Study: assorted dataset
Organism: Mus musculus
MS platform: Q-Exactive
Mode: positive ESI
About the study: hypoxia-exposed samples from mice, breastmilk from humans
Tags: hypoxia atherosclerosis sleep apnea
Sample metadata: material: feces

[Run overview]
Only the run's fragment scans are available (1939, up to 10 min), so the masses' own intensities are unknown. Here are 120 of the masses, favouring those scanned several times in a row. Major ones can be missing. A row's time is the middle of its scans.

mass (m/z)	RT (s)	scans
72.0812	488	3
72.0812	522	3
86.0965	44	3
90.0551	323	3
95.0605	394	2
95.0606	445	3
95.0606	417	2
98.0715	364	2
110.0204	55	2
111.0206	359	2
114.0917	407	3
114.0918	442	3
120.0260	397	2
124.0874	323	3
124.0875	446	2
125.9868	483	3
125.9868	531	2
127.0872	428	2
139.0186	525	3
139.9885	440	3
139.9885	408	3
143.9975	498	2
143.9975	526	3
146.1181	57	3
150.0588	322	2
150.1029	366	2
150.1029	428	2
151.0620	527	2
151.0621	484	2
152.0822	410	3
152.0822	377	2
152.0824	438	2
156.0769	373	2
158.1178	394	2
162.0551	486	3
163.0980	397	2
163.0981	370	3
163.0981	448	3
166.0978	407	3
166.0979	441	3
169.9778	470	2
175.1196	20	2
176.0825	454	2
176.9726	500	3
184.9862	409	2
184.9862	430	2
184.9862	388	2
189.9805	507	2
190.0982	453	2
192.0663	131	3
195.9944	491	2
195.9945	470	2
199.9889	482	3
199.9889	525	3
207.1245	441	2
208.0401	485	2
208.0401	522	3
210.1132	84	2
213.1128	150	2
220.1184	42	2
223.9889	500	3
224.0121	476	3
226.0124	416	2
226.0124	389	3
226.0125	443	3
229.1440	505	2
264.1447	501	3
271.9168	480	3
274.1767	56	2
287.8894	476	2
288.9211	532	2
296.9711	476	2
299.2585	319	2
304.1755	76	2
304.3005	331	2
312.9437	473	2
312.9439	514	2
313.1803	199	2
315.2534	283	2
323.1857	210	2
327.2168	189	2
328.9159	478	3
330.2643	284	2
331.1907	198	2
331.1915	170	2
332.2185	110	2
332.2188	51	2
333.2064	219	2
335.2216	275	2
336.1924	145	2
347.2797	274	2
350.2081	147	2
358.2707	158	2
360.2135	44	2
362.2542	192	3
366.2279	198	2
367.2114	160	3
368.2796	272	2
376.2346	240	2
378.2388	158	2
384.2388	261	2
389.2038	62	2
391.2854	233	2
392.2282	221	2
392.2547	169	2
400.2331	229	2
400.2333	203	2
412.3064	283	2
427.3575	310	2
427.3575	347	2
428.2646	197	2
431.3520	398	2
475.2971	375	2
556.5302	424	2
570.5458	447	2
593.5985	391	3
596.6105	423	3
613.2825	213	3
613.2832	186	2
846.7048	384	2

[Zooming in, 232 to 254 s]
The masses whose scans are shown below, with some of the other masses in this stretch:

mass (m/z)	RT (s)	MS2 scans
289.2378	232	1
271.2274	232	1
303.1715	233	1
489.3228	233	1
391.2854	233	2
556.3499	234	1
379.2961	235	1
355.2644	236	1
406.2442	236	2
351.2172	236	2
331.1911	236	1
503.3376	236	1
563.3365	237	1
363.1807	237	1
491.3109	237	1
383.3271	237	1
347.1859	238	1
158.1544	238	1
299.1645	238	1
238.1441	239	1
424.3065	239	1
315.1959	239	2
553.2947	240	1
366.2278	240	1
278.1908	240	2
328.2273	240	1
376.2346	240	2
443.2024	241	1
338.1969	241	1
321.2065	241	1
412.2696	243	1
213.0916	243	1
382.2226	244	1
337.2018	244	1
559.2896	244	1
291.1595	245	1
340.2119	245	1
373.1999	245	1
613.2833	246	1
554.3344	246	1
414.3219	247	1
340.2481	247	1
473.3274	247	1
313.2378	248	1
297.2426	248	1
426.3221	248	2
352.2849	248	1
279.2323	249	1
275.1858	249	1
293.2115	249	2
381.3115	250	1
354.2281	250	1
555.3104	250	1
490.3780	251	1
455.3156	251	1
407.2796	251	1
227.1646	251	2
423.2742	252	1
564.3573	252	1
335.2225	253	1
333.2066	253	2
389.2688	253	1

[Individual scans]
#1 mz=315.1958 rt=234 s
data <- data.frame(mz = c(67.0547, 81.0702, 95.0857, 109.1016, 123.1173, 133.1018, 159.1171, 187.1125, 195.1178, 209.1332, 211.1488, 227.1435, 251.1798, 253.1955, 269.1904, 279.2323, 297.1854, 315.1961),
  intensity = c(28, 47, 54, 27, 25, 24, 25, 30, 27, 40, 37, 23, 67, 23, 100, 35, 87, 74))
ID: Ion formula C20H27O3+; adduct and structure open. Confidence 1.00. Likely class: Prenol lipids.
Assigned peaks:
67.0547 C5H7+
81.0702 C6H9+
95.0857 C7H11+
109.1016 C8H13+
123.1173 C9H15+
159.1171 C12H15+
187.1125 C13H15O+
195.1178 C15H15+
209.1332 C16H17+
211.1488 C16H19+
227.1435 C16H19O+ loss of C4H8O2
251.1798 C19H23+ loss of CH2O2 + H2O
253.1955 C19H25+ loss of CH2O3
269.1904 C19H25O+ loss of CH2O2
297.1854 C20H25O2+ loss of H2O
315.1961 C20H27O3+ (precursor)

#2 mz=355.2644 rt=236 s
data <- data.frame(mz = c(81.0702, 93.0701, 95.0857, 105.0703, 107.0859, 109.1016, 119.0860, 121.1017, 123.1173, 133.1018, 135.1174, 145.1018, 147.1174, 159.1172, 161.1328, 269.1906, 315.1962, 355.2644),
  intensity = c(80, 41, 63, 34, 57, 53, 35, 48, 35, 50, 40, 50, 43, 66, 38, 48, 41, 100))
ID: Tentative composition C24H35O2+. May be an in-source fragment. Confidence 0.80.
Assigned peaks:
81.0702 C6H9+
93.0701 C7H9+
95.0857 C7H11+
105.0703 C8H9+
107.0859 C8H11+
109.1016 C8H13+
119.0860 C9H11+
123.1173 C9H15+
135.1174 C10H15+
145.1018 C11H13+
147.1174 C11H15+
159.1172 C12H15+
161.1328 C12H17+
269.1906 C19H25O+ loss of C5H10O
355.2644 C24H35O2+ (precursor)

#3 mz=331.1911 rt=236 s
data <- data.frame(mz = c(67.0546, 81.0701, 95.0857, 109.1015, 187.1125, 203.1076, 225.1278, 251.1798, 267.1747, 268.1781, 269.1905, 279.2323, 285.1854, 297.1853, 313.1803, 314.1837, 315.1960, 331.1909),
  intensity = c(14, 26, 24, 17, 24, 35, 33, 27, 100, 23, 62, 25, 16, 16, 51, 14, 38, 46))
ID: Ion formula C20H27O4+; adduct and structure open. Confidence 1.00.
Assigned peaks:
67.0546 C5H7+
81.0701 C6H9+
95.0857 C7H11+
109.1015 C8H13+
187.1125 C13H15O+
203.1076 C13H15O2+
225.1278 C16H17O+
251.1798 C19H23+ loss of CH4O4
267.1747 C19H23O+ loss of CH2O2 + H2O
269.1905 C19H25O+ loss of CH2O3
285.1854 C19H25O2+ loss of CH2O2
313.1803 C20H25O3+ loss of H2O
331.1909 C20H27O4+ (precursor)

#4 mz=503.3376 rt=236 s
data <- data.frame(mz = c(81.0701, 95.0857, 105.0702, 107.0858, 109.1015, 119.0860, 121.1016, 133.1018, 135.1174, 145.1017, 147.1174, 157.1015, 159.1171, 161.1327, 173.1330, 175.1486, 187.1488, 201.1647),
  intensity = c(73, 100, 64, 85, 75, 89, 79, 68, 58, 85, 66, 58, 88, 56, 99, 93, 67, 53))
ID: Formula C30H46O6, ion [M+H]+. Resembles ilexgeninA (CC1CCC2(C(=O)O)CCC3(C)C(=CCC4C5(C)CCC(O)C(C)(C(=O)O)C5CCC43C)C2C1(C)O) but not peak for peak; possibly an isomer. Belongs to Lipids and lipid-like molecules / Prenol lipids.
Assigned peaks:
81.0701 C6H9+
95.0857 C7H11+
105.0702 C8H9+
107.0858 C8H11+
109.1015 C8H13+
119.0860 C9H11+
135.1174 C10H15+
145.1017 C11H13+
147.1174 C11H15+
157.1015 C12H13+
159.1171 C12H15+
161.1327 C12H17+
173.1330 C13H17+
175.1486 C13H19+
187.1488 C14H19+
201.1647 C15H21+

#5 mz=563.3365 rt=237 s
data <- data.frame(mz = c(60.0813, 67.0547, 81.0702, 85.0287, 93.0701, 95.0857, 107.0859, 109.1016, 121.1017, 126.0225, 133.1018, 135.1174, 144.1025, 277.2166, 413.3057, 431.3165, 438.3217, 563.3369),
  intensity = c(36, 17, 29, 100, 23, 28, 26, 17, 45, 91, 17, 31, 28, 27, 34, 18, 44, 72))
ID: C27H51N2O8S+; most likely C27H50N2O8S as [M+H]+. No structure assigned. Confidence 0.93.
Assigned peaks:
60.0813 C3H10N+
67.0547 C5H7+
81.0702 C6H9+
85.0287 C4H5O2+
93.0701 C7H9+
95.0857 C7H11+
107.0859 C8H11+
109.1016 C8H13+
126.0225 C2H8NO3S+
135.1174 C10H15+
144.1025 C7H14NO2+
277.2166 C18H29O2+
438.3217 C25H44NO5+
563.3369 C27H51N2O8S+ (precursor)
Structure candidates for C27H50N2O8S [M+H]+, most likely first:
C[N+](C)(C)CC(CC(=O)[O-])OC(=O)CCCCCCCC=CCCCCCCCC(=O)NCCS(=O)(=O)O (in silico), p=0.19
none of these, p=0.81

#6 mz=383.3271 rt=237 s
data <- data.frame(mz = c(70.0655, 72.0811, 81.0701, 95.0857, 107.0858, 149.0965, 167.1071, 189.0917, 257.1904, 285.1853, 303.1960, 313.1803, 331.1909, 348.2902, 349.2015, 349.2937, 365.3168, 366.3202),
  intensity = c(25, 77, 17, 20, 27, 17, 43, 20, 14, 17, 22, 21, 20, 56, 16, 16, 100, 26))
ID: C22H43N2O3+; most likely C22H42N2O3 as [M+H]+. No structure assigned. Confidence 0.76.
Assigned peaks:
70.0655 C4H8N+
72.0811 C4H10N+
81.0701 C6H9+
95.0857 C7H11+
107.0858 C8H11+
149.0965 C10H13O+
167.1071 C10H15O2+
189.0917 C12H13O2+
348.2902 C22H38NO2+ loss of H2O + NH3
365.3168 C22H41N2O2+ loss of H2O

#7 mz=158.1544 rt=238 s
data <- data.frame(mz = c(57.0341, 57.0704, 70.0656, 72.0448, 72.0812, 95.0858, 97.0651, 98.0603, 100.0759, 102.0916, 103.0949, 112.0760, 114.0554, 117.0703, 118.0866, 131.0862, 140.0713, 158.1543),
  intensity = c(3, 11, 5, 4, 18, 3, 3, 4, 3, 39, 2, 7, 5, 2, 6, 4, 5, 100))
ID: Ion formula C9H20NO+; adduct and structure open. Confidence 0.99.
Assigned peaks:
57.0341 C3H5O+
57.0704 C4H9+
70.0656 C4H8N+ loss of C5H12O
72.0448 C3H6NO+ loss of C6H14
72.0812 C4H10N+ loss of C5H10O
95.0858 C7H11+
100.0759 C5H10NO+ loss of C4H10
102.0916 C5H12NO+ loss of C4H8
158.1543 C9H20NO+ (precursor)

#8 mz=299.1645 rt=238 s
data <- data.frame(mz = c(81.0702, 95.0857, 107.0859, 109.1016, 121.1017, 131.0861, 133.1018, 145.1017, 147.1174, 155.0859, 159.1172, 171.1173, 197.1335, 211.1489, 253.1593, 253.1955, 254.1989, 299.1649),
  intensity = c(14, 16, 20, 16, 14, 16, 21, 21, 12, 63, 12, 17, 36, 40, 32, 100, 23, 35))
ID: Ion formula C19H23O3+; adduct and structure open. Confidence 0.99.
Assigned peaks:
81.0702 C6H9+
95.0857 C7H11+
107.0859 C8H11+
109.1016 C8H13+
131.0861 C10H11+
145.1017 C11H13+
147.1174 C11H15+
155.0859 C12H11+
159.1172 C12H15+
171.1173 C13H15+
197.1335 C15H17+
211.1489 C16H19+ loss of C3H4O3
253.1593 C18H21O+ loss of CH2O2
299.1649 C19H23O3+ (precursor)

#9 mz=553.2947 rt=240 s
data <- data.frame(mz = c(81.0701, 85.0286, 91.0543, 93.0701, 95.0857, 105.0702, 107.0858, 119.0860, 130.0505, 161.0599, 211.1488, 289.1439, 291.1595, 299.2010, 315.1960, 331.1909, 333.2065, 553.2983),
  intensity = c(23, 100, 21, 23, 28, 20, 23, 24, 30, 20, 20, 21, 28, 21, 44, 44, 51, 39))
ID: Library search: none. Ranked ion formulas (unconfirmed): C28H45N2O7S+, score 0.49; C36H41O5+, score 0.33. Small ions: 130.0505 C5H8NO3+, 119.0860 C9H11+, 107.0858 C8H11+, 105.0702 C8H9+, 95.0857 C7H11+, 93.0701 C7H9+, 91.0543 C7H7+, 85.0286 C4H5O2+, 81.0701 C6H9+. Commonly read as 91.0543 (benzyl or tropylium), though other structures fit.

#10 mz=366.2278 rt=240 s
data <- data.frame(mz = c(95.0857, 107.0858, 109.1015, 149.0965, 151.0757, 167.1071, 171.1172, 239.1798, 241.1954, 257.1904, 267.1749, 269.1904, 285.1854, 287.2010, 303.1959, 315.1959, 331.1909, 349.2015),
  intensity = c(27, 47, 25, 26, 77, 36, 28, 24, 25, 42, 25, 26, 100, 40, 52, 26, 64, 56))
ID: C20H32NO5+; most likely C20H28O5 as [M+NH4]+. No structure assigned. Confidence 0.97.
Assigned peaks:
95.0857 C7H11+
107.0858 C8H11+
109.1015 C8H13+
149.0965 C10H13O+
151.0757 C9H11O2+
167.1071 C10H15O2+
171.1172 C13H15+
239.1798 C18H23+
241.1954 C18H25+
257.1904 C18H25O+
267.1749 C19H23O+
269.1904 C19H25O+
285.1854 C19H25O2+
287.2010 C19H27O2+ loss of CH5NO3
303.1959 C19H27O3+ loss of CH5NO2
331.1909 C20H27O4+ loss of H2O + NH3
349.2015 C20H29O5+ loss of NH3

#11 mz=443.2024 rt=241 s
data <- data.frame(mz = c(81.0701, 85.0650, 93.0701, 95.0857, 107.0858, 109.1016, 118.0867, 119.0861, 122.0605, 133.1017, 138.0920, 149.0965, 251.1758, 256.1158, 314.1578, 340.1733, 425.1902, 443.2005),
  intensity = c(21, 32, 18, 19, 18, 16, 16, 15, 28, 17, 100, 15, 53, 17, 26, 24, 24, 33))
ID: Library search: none. Ranked ion formulas (unconfirmed): C20H31N2O9+, score 0.39. Small ions: 149.0965 C10H13O+, 138.0920 C8H12NO+, 122.0605 C7H8NO+, 119.0861 C9H11+, 118.0867 C5H12NO2+, 109.1016 C8H13+, 107.0858 C8H11+, 95.0857 C7H11+, 93.0701 C7H9+, 85.0650 C5H9O+, 81.0701 C6H9+.

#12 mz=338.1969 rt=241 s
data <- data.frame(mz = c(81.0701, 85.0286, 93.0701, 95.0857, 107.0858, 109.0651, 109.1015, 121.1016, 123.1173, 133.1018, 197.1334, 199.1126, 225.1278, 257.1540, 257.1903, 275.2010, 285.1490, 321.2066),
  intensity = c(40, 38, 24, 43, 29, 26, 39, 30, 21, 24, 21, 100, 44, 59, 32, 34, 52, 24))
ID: Tentative composition C18H28NO5+. Confidence 0.53.
Assigned peaks:
81.0701 C6H9+
85.0286 C4H5O2+
93.0701 C7H9+
95.0857 C7H11+
107.0858 C8H11+
109.0651 C7H9O+
109.1015 C8H13+
123.1173 C9H15+
197.1334 C15H17+
225.1278 C16H17O+
257.1540 C17H21O2+
285.1490 C18H21O3+ loss of 2 H2O + NH3

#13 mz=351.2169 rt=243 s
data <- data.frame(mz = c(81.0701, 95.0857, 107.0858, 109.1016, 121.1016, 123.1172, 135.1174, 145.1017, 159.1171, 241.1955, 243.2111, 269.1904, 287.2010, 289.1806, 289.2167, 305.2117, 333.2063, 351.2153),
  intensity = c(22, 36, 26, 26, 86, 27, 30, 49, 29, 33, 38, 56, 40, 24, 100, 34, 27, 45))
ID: C20H31O5+; most likely C20H30O5 as [M+H]+. No structure assigned. Confidence 0.92.
Assigned peaks:
81.0701 C6H9+
95.0857 C7H11+
107.0858 C8H11+
109.1016 C8H13+
123.1172 C9H15+
135.1174 C10H15+
145.1017 C11H13+
159.1171 C12H15+
241.1955 C18H25+
243.2111 C18H27+
269.1904 C19H25O+
287.2010 C19H27O2+ loss of CH2O2 + H2O
289.1806 C18H25O3+ loss of C2H6O2
289.2167 C19H29O2+ loss of CH2O3
305.2117 C19H29O3+ loss of CH2O2
333.2063 C20H29O4+ loss of H2O
351.2153 C20H31O5+ (precursor)

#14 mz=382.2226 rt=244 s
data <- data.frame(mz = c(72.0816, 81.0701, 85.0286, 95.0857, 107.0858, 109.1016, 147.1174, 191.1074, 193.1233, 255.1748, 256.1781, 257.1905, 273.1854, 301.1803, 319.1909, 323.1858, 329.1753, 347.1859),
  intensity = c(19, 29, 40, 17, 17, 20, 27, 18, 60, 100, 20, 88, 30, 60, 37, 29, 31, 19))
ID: C20H32NO6+; most likely C20H28O6 as [M+NH4]+. No structure assigned. Confidence 0.90.
Assigned peaks:
81.0701 C6H9+
85.0286 C4H5O2+
95.0857 C7H11+
107.0858 C8H11+
109.1016 C8H13+
147.1174 C11H15+
191.1074 C12H15O2+
193.1233 C12H17O2+
255.1748 C18H23O+
257.1905 C18H25O+
273.1854 C18H25O2+
301.1803 C19H25O3+
319.1909 C19H27O4+ loss of CH5NO2
323.1858 C18H27O5+ loss of C2H5NO
329.1753 C20H25O4+ loss of 2 H2O + NH3
347.1859 C20H27O5+ loss of H2O + NH3

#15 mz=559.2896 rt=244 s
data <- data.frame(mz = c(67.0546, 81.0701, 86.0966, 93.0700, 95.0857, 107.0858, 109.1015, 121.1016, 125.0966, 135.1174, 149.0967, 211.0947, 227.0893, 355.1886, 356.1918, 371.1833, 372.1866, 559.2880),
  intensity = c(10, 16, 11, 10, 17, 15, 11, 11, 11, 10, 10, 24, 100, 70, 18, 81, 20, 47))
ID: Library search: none. No confident formula. Small ions: 149.0967 C10H13O+, 135.1174 C10H15+, 125.0966 C8H13O+, 109.1015 C8H13+, 107.0858 C8H11+, 95.0857 C7H11+, 93.0700 C7H9+, 86.0966 C5H12N+, 81.0701 C6H9+, 67.0546 C5H7+.

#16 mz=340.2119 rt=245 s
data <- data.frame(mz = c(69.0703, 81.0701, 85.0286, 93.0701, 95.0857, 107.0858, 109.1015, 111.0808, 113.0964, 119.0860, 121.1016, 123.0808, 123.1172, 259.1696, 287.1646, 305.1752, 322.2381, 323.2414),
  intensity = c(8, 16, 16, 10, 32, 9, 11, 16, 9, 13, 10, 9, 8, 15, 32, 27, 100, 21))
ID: Tentative composition C18H30NO5+. This spectrum alone may not be enough to confirm it. Confidence 0.55.
Assigned peaks:
69.0703 C5H9+
81.0701 C6H9+
85.0286 C4H5O2+
93.0701 C7H9+
95.0857 C7H11+
107.0858 C8H11+
109.1015 C8H13+
111.0808 C7H11O+
113.0964 C7H13O+
119.0860 C9H11+
123.0808 C8H11O+
123.1172 C9H15+
259.1696 C17H23O2+
287.1646 C18H23O3+ loss of 2 H2O + NH3
305.1752 C18H25O4+ loss of H2O + NH3

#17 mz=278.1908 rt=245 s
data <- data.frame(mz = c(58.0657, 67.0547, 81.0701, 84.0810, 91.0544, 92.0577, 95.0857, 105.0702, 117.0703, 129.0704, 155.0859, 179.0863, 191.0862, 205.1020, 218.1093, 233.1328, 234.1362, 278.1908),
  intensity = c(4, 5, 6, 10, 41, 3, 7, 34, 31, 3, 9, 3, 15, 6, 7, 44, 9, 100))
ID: Amitriptyline, C20H23N, [M+H]+, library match (level 2). SMILES c1ccc2c(c1)CCc1ccccc1C2=CCCN(C)C. Class: Dibenzocycloheptenes.
Assigned peaks:
58.0657 C3H8N+ dimethyliminium
84.0810 C5H10N+
91.0544 C7H7+ benzyl/tropylium
105.0702 C8H9+
117.0703 C9H9+
129.0704 C10H9+
155.0859 C12H11+
179.0863 C14H11+ loss of C6H13N
191.0862 C15H11+ loss of C5H13N
205.1020 C16H13+ loss of C4H11N
218.1093 C17H14+•
233.1328 C18H17+ loss of C2H7N
278.1908 C20H24N+ (precursor)

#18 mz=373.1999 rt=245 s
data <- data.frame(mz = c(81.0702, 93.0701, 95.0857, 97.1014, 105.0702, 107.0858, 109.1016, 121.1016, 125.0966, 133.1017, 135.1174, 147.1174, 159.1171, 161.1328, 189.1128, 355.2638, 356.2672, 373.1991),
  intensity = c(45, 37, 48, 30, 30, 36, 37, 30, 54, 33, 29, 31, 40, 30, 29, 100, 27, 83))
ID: C20H30NaO5+; most likely C20H30O5 as [M+Na]+. No structure assigned. Confidence 0.85.
Assigned peaks:
81.0702 C6H9+
93.0701 C7H9+
95.0857 C7H11+
97.1014 C7H13+
105.0702 C8H9+
107.0858 C8H11+
109.1016 C8H13+
125.0966 C8H13O+
135.1174 C10H15+
147.1174 C11H15+
159.1171 C12H15+
161.1328 C12H17+
189.1128 C9H17O4+
373.1991 C20H30NaO5+ (precursor)

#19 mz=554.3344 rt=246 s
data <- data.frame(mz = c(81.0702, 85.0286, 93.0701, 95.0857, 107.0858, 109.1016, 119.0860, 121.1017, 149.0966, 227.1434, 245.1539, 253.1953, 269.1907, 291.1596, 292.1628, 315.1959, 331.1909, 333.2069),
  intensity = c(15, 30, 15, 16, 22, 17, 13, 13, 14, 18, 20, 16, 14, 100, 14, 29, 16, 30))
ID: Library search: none. Ranked ion formulas (unconfirmed): C29H48NO9+, score 0.56. Under C29H48NO9+: fragment formulas: 333.2069 C20H29O4+, 331.1909 C20H27O4+, 315.1959 C20H27O3+, 291.1596 C17H23O4+, 269.1907 C19H25O+, 253.1953 C19H25+, 245.1539 C16H21O2+, 227.1434 C16H19O+, 149.0966 C10H13O+, 119.0860 C9H11+, 109.1016 C8H13+, 107.0858 C8H11+, 95.0857 C7H11+, 93.0701 C7H9+, 85.0286 C4H5O2+, 81.0702 C6H9+.

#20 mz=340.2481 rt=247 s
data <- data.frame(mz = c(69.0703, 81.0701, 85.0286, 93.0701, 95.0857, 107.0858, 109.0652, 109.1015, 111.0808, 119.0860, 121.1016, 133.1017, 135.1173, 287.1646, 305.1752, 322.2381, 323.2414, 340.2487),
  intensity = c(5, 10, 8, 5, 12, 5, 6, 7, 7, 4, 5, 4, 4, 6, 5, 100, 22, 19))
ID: C19H34NO4+; most likely C19H33NO4 as [M+H]+. No structure assigned. Confidence 0.89.
Assigned peaks:
69.0703 C5H9+
81.0701 C6H9+
85.0286 C4H5O2+
93.0701 C7H9+
95.0857 C7H11+
107.0858 C8H11+
109.0652 C7H9O+
109.1015 C8H13+
111.0808 C7H11O+
119.0860 C9H11+
322.2381 C19H32NO3+ loss of H2O
340.2487 C19H34NO4+ (precursor)

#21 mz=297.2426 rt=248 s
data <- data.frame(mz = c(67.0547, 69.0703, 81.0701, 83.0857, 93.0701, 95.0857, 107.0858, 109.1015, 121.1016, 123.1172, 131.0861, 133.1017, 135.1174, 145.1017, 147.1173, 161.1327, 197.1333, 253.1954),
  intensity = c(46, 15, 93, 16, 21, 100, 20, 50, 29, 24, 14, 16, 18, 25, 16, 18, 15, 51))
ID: A weak lead: FA 18:1;O2, C18H34O4, [M+H-H2O]+. Confidence 0.55.
Assigned peaks:
67.0547 C5H7+
69.0703 C5H9+
81.0701 C6H9+
83.0857 C6H11+
93.0701 C7H9+
95.0857 C7H11+
107.0858 C8H11+
109.1015 C8H13+
123.1172 C9H15+
131.0861 C10H11+
135.1174 C10H15+
145.1017 C11H13+
147.1173 C11H15+
161.1327 C12H17+

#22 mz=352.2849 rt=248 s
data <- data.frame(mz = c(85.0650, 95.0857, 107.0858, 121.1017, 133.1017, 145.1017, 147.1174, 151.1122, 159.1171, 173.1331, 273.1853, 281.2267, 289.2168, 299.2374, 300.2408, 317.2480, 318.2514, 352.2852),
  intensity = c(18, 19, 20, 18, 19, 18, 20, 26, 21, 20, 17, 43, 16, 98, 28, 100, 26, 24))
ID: C21H38NO3+; most likely C21H34O3 as [M+NH4]+. No structure assigned. Confidence 0.91. Likely class: Steroids and steroid derivatives.
Assigned peaks:
85.0650 C5H9O+
95.0857 C7H11+
107.0858 C8H11+
145.1017 C11H13+
147.1174 C11H15+
151.1122 C10H15O+
159.1171 C12H15+
173.1331 C13H17+
281.2267 C21H29+
289.2168 C19H29O2+
299.2374 C21H31O+ loss of 2 H2O + NH3
317.2480 C21H33O2+ loss of H2O + NH3
352.2852 C21H38NO3+ (precursor)
Structure candidates for C21H34O3 [M+NH4]+, most likely first:
5alpha-pregnan-3alpha,11beta-diol-20-one, CC(=O)C1CCC2C3CCC4CC(O)CCC4(C)C3C(O)CC12C, p=0.14
CC(=O)C1CCC2C3CC(O)C4CC(O)CCC4(C)C3CCC12C, p=0.10
3alpha,12alpha-Dihydroxy-5beta-pregnan-20-one, CC(=O)C1CCC2C3CCC4CC(O)CCC4(C)C3CC(O)C12C, p=0.04
CC(=O)C1(O)CCC2C3CCC4CC(O)CCC4(C)C3CCC21C, p=0.04
none of these, p=0.68

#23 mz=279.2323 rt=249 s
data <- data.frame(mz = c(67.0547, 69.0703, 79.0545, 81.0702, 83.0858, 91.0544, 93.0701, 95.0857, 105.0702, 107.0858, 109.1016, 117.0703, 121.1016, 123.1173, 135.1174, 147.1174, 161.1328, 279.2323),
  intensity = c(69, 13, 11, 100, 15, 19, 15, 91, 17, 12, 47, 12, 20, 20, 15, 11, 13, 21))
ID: Appears at about the same time as scan 21, and together they fit one molecule, C18H34O4, as [M+H-H2O]+ there and [M+H-2H2O]+ here. So this ion is probably C18H31O2+.
Assigned peaks:
67.0547 C5H7+
69.0703 C5H9+
79.0545 C6H7+
81.0702 C6H9+
83.0858 C6H11+
91.0544 C7H7+
93.0701 C7H9+
95.0857 C7H11+
105.0702 C8H9+
107.0858 C8H11+
109.1016 C8H13+
117.0703 C9H9+
123.1173 C9H15+
135.1174 C10H15+
147.1174 C11H15+
161.1328 C12H17+
279.2323 C18H31O2+ (precursor)

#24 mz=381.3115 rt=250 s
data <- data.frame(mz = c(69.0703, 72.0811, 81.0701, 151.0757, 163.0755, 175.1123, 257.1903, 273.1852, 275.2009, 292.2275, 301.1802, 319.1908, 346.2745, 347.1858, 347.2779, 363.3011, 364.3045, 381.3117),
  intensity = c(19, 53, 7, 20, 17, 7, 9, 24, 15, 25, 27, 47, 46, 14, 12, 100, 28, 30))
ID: C22H41N2O3+; most likely C22H40N2O3 as [M+H]+. No structure assigned. Confidence 0.91.
Assigned peaks:
69.0703 C5H9+
72.0811 C4H10N+
81.0701 C6H9+
151.0757 C9H11O2+
163.0755 C10H11O2+
175.1123 C12H15O+
292.2275 C18H30NO2+ loss of C4H11NO
346.2745 C22H36NO2+ loss of H2O + NH3
363.3011 C22H39N2O2+ loss of H2O
381.3117 C22H41N2O3+ (precursor)

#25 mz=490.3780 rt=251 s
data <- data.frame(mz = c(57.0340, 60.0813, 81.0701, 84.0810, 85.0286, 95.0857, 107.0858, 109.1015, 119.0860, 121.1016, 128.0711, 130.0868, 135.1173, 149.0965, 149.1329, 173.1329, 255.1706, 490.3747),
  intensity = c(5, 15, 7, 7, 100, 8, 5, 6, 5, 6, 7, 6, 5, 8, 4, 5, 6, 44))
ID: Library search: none. No confident formula. Small ions: 149.0965 C10H13O+, 135.1173 C10H15+, 130.0868 C6H12NO2+, 128.0711 C6H10NO2+, 109.1015 C8H13+, 107.0858 C8H11+, 95.0857 C7H11+, 85.0286 C4H5O2+, 84.0810 C5H10N+, 81.0701 C6H9+, 60.0813 C3H10N+, 57.0340 C3H5O+. Commonly read as 85.0286 (the acylcarnitine marker), though other structures fit.

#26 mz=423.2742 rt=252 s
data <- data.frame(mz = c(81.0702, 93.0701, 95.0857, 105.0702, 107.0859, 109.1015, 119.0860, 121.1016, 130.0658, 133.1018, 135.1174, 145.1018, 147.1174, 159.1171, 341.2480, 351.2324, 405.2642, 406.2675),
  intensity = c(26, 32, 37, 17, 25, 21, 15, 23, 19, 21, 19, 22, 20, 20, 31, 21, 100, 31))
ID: C24H39O6+; most likely C24H38O6 as [M+H]+. No structure assigned. Confidence 0.93.
Assigned peaks:
81.0702 C6H9+
93.0701 C7H9+
95.0857 C7H11+
105.0702 C8H9+
107.0859 C8H11+
109.1015 C8H13+
119.0860 C9H11+
135.1174 C10H15+
145.1018 C11H13+
147.1174 C11H15+
159.1171 C12H15+
341.2480 C23H33O2+
351.2324 C24H31O2+
405.2642 C24H37O5+ loss of H2O

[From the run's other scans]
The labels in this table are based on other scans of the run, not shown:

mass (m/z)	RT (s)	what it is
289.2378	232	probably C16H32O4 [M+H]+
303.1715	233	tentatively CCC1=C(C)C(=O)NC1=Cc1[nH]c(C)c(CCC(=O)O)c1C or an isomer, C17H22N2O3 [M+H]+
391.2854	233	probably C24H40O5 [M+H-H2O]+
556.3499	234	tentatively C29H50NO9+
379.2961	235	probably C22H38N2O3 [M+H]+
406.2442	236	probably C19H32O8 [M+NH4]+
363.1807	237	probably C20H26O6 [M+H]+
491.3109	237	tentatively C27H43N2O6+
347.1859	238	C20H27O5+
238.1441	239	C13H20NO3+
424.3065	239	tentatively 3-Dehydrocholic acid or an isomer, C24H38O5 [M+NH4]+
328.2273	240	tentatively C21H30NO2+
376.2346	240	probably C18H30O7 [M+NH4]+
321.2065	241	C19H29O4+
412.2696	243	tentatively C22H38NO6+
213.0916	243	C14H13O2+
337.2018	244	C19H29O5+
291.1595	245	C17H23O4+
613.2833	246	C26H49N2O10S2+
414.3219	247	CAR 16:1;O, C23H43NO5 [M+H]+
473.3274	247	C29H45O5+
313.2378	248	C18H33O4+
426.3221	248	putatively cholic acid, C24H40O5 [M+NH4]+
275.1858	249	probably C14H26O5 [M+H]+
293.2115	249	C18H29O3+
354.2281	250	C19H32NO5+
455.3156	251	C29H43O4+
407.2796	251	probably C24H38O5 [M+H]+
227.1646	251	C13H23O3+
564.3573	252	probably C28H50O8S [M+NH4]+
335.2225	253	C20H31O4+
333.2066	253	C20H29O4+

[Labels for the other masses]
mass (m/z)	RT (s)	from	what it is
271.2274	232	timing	probably [M+H-H2O]+ of the molecule that gives 289.2378 (C16H32O4)
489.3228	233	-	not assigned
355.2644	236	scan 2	tentatively C24H35O2+
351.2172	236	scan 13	probably C20H30O5 [M+H]+
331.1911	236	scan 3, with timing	probably [M+H-H2O]+ of the molecule that gives 366.2278 (C20H28O5)
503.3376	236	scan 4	tentatively ilexgeninA or an isomer, C30H46O6 [M+H]+
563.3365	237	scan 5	probably C27H50N2O8S [M+H]+
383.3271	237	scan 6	probably C22H42N2O3 [M+H]+
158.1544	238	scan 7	C9H20NO+
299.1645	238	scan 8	C19H23O3+
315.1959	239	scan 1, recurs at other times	C20H27O3+ (perhaps background, or a peak's tail)
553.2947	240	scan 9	not assigned
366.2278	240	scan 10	probably C20H28O5 [M+NH4]+
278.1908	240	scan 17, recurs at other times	putatively Amitriptyline, C20H23N [M+H]+ (perhaps background, or a peak's tail)
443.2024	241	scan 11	not assigned
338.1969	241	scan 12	tentatively C18H28NO5+
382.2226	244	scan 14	probably C20H28O6 [M+NH4]+
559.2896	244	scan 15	not assigned
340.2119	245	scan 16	tentatively C18H30NO5+
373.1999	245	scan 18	probably C20H30O5 [M+Na]+
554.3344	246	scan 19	not assigned
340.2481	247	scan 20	probably C19H33NO4 [M+H]+
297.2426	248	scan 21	tentatively FA 18:1;O2, C18H34O4 [M+H-H2O]+
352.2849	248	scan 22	probably C21H34O3 [M+NH4]+
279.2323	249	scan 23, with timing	probably [M+H-2H2O]+ of the molecule that gives 297.2426 (tentatively FA 18:1;O2)
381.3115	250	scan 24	probably C22H40N2O3 [M+H]+
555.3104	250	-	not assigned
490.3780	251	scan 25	not assigned
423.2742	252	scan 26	probably C24H38O6 [M+H]+
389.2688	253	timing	probably [M+H-H2O]+ of the molecule that gives 407.2796 (C24H38O5)

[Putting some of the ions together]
- At 232 s, 2 masses probably come from one molecule, C16H32O4: 289.2378 [M+H]+ and 271.2274 [M+H-H2O]+.
- At 240 s, 2 masses probably come from one molecule, C20H28O5: 366.2278 [M+NH4]+ and 331.1911 [M+H-H2O]+.
- At 248 s, 2 masses probably come from one molecule, tentatively FA 18:1;O2 (C18H34O4): 297.2426 [M+H-H2O]+ and 279.2323 [M+H-2H2O]+.
- At 251 s, 2 masses probably come from one molecule, C24H38O5: 407.2796 [M+H]+ and 389.2688 [M+H-H2O]+.